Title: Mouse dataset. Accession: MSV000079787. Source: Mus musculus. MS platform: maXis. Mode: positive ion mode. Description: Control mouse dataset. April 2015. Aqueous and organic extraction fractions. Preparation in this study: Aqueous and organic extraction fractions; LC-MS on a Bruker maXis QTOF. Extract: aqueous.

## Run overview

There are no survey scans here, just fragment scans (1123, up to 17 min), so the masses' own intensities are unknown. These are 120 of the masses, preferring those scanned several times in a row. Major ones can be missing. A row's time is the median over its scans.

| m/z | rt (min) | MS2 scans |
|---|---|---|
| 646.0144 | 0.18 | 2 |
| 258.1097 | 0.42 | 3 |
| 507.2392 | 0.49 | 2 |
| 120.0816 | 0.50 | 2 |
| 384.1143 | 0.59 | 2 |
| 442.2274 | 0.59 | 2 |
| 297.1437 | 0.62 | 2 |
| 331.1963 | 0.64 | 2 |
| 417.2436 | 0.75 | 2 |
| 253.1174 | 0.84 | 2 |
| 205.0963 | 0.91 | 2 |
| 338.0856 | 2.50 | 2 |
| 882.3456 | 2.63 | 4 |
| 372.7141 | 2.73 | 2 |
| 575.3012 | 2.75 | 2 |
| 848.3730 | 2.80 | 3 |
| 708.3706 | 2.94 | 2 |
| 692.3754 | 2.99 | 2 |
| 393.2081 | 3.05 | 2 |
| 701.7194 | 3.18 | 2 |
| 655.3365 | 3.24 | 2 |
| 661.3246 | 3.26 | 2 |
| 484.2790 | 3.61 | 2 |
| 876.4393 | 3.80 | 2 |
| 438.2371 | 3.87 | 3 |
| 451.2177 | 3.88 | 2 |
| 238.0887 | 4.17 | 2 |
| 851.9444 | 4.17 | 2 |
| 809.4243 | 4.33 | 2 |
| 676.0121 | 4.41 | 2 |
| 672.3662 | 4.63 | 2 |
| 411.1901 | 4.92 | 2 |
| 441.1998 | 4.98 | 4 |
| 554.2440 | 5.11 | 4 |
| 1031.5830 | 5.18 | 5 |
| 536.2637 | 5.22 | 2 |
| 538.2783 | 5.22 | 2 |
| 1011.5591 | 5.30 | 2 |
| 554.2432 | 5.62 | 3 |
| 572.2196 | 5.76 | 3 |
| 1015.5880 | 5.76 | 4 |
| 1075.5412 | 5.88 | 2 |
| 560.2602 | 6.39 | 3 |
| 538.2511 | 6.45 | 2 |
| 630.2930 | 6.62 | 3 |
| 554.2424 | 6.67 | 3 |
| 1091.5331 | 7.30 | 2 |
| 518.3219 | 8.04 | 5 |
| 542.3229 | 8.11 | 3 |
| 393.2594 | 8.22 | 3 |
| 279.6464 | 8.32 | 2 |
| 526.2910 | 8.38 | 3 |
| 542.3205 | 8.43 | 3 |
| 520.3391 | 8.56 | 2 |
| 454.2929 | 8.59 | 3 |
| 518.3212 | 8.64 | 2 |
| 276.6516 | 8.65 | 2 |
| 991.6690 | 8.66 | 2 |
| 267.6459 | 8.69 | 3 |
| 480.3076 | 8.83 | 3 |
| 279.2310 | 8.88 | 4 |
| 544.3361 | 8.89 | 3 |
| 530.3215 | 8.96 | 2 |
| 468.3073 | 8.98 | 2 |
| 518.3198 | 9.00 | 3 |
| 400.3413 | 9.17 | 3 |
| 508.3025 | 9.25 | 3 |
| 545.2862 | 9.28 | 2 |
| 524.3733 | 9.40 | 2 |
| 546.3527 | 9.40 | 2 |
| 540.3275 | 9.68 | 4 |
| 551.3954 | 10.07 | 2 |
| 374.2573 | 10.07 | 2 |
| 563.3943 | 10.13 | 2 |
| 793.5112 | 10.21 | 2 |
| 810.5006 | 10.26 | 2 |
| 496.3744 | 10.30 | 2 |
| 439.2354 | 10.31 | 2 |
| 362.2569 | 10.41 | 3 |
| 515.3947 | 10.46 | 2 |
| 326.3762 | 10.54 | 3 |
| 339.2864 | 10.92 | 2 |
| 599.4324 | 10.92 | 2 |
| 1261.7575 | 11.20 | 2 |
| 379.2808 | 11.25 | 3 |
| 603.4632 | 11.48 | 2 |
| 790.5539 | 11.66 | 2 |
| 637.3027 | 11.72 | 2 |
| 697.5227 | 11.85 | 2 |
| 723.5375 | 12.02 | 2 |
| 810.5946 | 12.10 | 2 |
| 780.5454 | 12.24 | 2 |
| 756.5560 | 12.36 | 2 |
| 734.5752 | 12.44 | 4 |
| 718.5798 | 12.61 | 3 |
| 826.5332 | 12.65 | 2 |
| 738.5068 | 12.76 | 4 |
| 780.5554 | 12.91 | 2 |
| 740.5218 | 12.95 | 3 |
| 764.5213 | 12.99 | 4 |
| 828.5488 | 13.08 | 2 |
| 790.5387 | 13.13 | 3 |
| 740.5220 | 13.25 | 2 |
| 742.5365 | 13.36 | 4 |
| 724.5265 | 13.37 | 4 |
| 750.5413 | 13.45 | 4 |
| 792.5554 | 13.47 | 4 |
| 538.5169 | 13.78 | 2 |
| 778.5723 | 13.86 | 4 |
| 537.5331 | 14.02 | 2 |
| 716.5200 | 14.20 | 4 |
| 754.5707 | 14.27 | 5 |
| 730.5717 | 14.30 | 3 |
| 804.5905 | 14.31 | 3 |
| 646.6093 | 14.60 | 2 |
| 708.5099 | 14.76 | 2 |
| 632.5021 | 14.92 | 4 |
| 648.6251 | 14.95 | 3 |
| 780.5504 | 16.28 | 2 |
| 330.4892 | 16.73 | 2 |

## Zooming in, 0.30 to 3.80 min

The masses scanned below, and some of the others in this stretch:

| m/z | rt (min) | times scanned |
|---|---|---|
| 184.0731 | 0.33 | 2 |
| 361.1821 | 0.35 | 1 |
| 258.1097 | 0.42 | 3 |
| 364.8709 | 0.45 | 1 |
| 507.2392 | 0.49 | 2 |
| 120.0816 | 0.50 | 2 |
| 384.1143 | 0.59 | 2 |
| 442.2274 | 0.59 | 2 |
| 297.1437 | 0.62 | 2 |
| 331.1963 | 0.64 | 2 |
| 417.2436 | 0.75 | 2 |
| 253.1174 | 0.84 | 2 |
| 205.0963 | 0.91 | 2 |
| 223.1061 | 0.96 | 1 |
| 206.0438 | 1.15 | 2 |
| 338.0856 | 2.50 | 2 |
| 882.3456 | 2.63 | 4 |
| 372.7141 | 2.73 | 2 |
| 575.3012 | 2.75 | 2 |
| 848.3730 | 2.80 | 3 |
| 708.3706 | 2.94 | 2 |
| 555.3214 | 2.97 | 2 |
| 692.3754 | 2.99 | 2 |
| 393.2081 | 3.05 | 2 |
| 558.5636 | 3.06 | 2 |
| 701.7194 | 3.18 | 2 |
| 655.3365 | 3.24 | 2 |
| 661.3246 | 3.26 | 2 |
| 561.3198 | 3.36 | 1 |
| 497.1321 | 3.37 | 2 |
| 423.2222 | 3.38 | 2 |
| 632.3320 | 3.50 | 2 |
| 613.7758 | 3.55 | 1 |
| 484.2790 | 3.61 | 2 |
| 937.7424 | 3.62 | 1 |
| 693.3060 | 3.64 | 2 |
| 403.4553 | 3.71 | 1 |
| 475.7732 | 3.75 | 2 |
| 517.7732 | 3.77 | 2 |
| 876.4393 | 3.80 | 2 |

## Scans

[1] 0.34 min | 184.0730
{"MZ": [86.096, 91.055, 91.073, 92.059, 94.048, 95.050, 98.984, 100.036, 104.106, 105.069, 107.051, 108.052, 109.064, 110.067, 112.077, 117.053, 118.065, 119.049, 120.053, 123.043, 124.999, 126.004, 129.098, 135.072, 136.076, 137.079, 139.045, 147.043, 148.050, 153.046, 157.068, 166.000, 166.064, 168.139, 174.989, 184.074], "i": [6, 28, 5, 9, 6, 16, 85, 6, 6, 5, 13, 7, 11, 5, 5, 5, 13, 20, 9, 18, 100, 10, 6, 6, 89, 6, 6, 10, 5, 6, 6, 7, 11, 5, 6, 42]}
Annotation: Ion formula C5H15NO4P+; adduct and structure open. Confidence 0.99.
Peak formulas, by exact mass:
  86.096 C5H12N+ (H3PO4 lost)
  98.984 H4O4P+ (C5H11N lost)
  104.106 C5H14NO+ (HPO3 lost)
  124.999 C2H6O4P+ (C3H9N lost)

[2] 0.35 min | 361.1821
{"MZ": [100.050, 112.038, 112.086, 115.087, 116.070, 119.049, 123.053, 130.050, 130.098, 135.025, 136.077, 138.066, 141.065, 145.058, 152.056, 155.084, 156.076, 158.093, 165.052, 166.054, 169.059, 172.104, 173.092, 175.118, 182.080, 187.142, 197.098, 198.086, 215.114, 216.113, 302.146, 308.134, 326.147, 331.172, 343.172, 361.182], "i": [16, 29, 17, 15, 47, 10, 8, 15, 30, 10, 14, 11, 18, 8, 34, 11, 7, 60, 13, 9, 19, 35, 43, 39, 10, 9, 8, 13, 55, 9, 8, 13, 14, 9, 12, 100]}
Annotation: Ion C13H25N6O6+, likely [M+H]+ of C13H24N6O6; structure open. Confidence 0.95.
Peak formulas, by exact mass:
  100.050 C3H6N3O+
  112.038 C5H6NO2+
  112.086 C5H10N3+
  115.087 C5H11N2O+
  116.070 C5H10NO2+
  119.049 C8H7O+
  130.050 C5H8NO3+
  130.098 C5H12N3O+
  138.066 C6H8N3O+
  141.065 C6H9N2O2+
  156.076 C6H10N3O2+
  169.059 C7H9N2O3+
  173.092 C7H13N2O3+
  175.118 C6H15N4O2+
  182.080 C9H12NO3+
  198.086 C8H12N3O3+
  215.114 C8H15N4O3+
  216.113 C12H14N3O+
  308.134 C13H18N5O4+ (2 H2O + NH3 lost)
  326.147 C13H20N5O5+ (H2O + NH3 lost)
  331.172 C12H23N6O5+ (CH2O lost)
  343.172 C13H23N6O5+ (H2O lost)
  361.182 C13H25N6O6+ precursor

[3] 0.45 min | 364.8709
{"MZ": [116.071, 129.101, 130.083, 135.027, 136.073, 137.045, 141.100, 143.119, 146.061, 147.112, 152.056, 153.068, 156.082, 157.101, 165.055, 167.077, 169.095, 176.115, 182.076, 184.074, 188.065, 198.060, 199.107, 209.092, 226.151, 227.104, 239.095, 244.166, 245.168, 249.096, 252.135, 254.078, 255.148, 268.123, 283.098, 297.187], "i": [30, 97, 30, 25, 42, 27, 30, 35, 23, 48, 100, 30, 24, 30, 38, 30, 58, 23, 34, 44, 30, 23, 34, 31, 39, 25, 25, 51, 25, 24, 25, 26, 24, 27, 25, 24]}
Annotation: Low-mass fragments fit 157.101 C12H13+, 116.071 C5H10NO2+. Formula: undetermined. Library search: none.

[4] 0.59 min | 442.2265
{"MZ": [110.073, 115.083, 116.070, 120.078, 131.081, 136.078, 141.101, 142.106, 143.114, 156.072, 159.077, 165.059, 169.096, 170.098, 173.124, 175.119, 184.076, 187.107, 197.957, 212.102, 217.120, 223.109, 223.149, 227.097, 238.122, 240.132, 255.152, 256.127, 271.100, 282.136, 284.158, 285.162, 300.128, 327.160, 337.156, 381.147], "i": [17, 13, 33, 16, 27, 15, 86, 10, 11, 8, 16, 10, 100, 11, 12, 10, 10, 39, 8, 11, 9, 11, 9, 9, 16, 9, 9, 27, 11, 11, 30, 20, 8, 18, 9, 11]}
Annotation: Ion C19H32N5O7+, likely [M+H]+ of C19H31N5O7; structure open. Confidence 0.90.
Peak formulas, by exact mass:
  116.070 C5H10NO2+
  131.081 C5H11N2O2+
  159.077 C6H11N2O3+
  169.096 C8H13N2O2+
  175.119 C6H15N4O2+
  187.107 C8H15N2O3+
  212.102 C9H14N3O3+
  227.097 C5H15N4O6+
  238.122 C16H16NO+
  240.132 C11H18N3O3+
  256.127 C11H18N3O4+
  271.100 C10H15N4O5+
  284.158 C13H22N3O4+
  300.128 C11H18N5O5+
Candidates for C19H31N5O7 [M+H]+, with the chance of each:
  CC(N)C(=O)NC(CO)C(=O)N1CCCC1C(=O)NC(C)C(=O)N1CCCC1C(=O)O (in silico): 0.11
  CC(NC(=O)C1CCCN1C(=O)C(C)NC(=O)C(N)CO)C(=O)N1CCCC1C(=O)O (in silico): 0.06
  other: 0.83

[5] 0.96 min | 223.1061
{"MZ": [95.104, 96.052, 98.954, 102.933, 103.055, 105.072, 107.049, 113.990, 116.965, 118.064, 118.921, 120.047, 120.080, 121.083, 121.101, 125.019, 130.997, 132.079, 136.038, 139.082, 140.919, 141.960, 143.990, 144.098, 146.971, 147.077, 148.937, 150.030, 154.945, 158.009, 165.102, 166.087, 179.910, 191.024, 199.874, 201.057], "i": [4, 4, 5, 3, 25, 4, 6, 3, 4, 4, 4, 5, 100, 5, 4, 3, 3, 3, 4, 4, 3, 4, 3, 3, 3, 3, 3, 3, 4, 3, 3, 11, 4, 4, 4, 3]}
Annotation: Ion C11H15N2O3+, likely [M+H]+ of C11H14N2O3; structure open. Confidence 0.91. Likely class: Carboxylic acids and derivatives.
Peak formulas, by exact mass:
  103.055 C8H7+
  107.049 C7H7O+
  120.080 C8H10N+
  166.087 C9H12NO2+ (C2H3NO lost)
Candidates for C11H14N2O3 [M+H]+, with the chance of each:
  Glycyl-phenylalanine, NCC(=O)NC(Cc1ccccc1)C(=O)O: 0.28
  2-(methylcarbamoylamino)-3-phenylpropanoic acid, CNC(=O)NC(Cc1ccccc1)C(=O)O: 0.03
  other: 0.69

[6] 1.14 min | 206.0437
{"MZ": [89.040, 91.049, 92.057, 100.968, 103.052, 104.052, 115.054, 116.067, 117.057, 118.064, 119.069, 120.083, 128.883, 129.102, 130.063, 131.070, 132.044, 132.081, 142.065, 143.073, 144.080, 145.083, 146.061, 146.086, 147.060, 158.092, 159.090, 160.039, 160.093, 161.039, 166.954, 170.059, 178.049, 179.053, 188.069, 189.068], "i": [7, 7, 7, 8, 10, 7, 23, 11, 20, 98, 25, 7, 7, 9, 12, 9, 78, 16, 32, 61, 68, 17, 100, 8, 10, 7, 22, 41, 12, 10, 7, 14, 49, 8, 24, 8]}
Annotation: Ion C10H8NO4+, likely [M+H]+ of C10H7NO4; structure open. Confidence 0.97.
Peak formulas, by exact mass:
  115.054 C9H7+ (CHNO4 lost)
  118.064 C8H8N+ (C2O4 lost)
  132.044 C8H6NO+ (C2H2O3 lost)
  160.039 C9H6NO2+ (CH2O2 lost)
  178.049 C9H8NO3+ (CO lost)
Candidates for C10H7NO4 [M+H]+, with the chance of each:
  xanthurenic acid, O=C(O)c1cc(O)c2cccc(O)c2n1: 0.23
  3-hydroxykynurenic acid, O=C(O)c1[nH]c2ccccc2c(=O)c1O: 0.03
  other: 0.74

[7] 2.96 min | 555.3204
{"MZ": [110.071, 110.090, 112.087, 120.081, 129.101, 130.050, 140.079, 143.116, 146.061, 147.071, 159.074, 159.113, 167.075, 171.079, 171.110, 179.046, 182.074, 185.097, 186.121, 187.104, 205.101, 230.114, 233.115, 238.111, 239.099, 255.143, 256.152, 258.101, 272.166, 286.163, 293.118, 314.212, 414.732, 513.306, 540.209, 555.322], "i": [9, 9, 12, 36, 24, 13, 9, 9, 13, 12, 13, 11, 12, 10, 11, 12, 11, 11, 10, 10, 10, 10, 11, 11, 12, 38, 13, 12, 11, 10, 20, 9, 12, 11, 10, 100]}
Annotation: Neutral losses: C2H2O to 513.306. Low-mass fragments fit 130.050 C5H8NO3+, 120.081 C8H10N+. Formula: undetermined. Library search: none.

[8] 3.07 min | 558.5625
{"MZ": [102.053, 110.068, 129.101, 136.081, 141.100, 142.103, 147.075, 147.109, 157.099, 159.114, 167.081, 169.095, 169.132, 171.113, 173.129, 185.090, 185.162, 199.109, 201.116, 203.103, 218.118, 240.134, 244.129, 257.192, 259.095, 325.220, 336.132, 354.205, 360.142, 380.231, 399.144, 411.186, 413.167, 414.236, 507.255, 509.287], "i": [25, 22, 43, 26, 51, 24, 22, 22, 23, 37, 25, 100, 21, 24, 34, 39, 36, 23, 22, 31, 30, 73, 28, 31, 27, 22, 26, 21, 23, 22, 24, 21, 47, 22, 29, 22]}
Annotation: Low-mass fragments fit 147.075 C5H11N2O3+, 102.053 C4H8NO2+. Formula: undetermined. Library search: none.

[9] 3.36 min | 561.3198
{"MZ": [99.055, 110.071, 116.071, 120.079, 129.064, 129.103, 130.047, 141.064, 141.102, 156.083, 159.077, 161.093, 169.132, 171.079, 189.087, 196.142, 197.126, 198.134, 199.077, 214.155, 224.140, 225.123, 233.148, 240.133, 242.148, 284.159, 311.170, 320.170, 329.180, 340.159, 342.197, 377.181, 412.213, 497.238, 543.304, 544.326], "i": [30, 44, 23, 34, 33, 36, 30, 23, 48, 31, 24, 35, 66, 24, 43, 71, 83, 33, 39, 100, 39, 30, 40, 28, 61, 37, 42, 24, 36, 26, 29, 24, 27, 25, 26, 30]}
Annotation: Low-mass fragments fit 129.103 C6H13N2O+, 116.071 C5H10NO2+, 99.055 C4H7N2O+. Formula: undetermined. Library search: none.

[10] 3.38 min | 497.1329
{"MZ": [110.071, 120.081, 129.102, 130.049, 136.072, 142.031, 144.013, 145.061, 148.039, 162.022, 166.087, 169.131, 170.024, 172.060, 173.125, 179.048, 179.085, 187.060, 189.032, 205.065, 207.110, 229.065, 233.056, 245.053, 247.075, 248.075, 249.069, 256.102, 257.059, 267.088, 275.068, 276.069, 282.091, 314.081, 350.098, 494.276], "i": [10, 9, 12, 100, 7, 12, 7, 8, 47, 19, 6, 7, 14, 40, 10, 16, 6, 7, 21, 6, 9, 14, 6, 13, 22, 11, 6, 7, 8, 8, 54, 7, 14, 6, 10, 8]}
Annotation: Ion C20H25N4O9S+, likely [M+H]+ of C20H24N4O9S; structure open. Confidence 0.77.
Peak formulas, by exact mass:
  110.071 C5H8N3+
  120.081 C8H10N+
  129.102 C6H13N2O+
  130.049 C5H8NO3+
  142.031 C6H8NOS+
  145.061 C5H9N2O3+
  148.039 C8H6NO2+
  162.022 C5H8NO3S+
  172.060 C7H10NO4+
  256.102 C8H18NO8+
Candidates for C20H24N4O9S [M+H]+, with the chance of each:
  CC(=O)NC(CCC(=O)NC(CSC(=O)c1ccccc1NC=O)C(=O)NCC(=O)O)C(=O)O (in silico): 0.10
  other: 0.90

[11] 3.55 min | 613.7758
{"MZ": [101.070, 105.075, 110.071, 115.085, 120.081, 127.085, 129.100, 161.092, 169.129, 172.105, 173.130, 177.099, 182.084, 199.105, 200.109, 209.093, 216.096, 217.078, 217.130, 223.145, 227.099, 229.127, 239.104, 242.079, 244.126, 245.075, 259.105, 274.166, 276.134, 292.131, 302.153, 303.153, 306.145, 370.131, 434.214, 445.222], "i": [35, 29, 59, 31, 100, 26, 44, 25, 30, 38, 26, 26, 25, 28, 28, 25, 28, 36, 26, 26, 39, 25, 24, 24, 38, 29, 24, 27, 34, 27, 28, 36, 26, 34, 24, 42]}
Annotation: Low-mass fragments fit 120.081 C8H10N+, 101.070 C4H9N2O+. Formula: undetermined. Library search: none.

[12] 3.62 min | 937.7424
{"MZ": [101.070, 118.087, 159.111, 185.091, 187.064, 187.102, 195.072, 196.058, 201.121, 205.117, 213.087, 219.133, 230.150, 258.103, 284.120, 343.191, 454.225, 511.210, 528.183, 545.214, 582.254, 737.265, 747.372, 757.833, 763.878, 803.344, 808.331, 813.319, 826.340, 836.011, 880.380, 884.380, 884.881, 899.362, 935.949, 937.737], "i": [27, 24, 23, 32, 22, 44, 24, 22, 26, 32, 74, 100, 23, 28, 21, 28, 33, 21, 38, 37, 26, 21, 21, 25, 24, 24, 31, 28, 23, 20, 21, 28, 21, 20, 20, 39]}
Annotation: Low-mass fragments fit 118.087 C5H12NO2+, 101.070 C4H9N2O+. Formula: undetermined. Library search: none.

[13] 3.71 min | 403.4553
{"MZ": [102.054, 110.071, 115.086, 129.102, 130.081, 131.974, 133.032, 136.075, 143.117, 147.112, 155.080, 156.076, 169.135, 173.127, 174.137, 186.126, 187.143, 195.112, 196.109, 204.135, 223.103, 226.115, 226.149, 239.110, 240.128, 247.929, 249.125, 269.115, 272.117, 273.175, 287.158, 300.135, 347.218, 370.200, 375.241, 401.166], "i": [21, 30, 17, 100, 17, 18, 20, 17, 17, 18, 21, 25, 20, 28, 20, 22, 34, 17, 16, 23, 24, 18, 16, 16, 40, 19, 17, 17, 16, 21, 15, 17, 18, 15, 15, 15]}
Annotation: Low-mass fragments fit 115.086 C5H11N2O+, 102.054 C4H8NO2+. Formula: undetermined. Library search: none.

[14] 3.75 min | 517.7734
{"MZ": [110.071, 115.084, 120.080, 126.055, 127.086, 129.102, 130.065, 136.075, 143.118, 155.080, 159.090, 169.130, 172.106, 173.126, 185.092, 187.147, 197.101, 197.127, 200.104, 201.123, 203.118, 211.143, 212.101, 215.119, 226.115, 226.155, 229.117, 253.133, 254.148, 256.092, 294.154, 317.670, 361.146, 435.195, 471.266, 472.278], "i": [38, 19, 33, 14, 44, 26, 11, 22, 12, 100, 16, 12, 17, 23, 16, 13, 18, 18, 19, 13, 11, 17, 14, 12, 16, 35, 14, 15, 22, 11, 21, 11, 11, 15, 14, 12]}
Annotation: Low-mass fragments fit 130.065 C9H8N+, 120.080 C8H10N+. Formula: undetermined. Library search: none.

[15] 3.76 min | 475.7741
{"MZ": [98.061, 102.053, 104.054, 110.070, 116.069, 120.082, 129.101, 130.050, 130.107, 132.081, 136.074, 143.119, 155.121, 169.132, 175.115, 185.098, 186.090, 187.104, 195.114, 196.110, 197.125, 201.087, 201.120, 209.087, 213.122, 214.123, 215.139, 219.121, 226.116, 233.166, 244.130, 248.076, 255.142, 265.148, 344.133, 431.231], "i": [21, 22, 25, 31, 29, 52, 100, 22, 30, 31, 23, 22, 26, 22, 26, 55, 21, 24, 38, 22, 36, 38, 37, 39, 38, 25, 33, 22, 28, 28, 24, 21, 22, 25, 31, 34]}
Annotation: Low-mass fragments fit 132.081 C9H10N+, 120.082 C8H10N+, 116.069 C5H10NO2+, 98.061 C5H8NO+. Formula: undetermined. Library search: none.

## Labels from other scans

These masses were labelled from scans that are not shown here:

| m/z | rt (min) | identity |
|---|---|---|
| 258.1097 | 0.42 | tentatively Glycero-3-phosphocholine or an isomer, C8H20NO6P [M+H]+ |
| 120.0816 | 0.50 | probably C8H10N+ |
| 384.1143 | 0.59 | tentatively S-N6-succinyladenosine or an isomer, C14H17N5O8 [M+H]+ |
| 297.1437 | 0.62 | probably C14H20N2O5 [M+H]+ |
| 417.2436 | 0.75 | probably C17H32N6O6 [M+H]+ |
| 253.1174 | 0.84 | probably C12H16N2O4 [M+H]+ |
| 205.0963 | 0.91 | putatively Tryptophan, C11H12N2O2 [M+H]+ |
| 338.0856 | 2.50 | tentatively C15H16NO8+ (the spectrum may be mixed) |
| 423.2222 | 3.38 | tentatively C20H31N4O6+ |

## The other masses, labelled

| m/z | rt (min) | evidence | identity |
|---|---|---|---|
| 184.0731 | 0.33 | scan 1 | C5H15NO4P+ |
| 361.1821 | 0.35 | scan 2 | probably C13H24N6O6 [M+H]+ |
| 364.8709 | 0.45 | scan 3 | unknown |
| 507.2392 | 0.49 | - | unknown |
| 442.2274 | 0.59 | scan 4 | probably C19H31N5O7 [M+H]+ |
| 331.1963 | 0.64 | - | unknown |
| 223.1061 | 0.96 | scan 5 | probably C11H14N2O3 [M+H]+ |
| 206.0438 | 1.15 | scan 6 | probably C10H7NO4 [M+H]+ |
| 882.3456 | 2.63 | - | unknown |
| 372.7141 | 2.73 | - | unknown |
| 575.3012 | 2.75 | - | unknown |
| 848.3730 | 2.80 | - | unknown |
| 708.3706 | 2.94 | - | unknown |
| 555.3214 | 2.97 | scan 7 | unknown |
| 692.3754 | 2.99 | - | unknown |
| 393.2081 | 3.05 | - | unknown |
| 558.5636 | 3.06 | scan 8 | unknown |
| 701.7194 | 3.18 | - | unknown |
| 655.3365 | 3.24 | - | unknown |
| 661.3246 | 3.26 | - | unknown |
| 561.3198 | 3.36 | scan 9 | unknown |
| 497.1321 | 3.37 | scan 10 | probably C20H24N4O9S [M+H]+ |
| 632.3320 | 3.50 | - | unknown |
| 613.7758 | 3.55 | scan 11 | unknown |
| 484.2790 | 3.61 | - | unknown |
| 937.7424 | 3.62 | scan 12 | unknown |
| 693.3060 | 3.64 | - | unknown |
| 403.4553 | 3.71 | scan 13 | unknown |
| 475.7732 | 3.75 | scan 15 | unknown |
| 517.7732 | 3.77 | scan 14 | unknown |
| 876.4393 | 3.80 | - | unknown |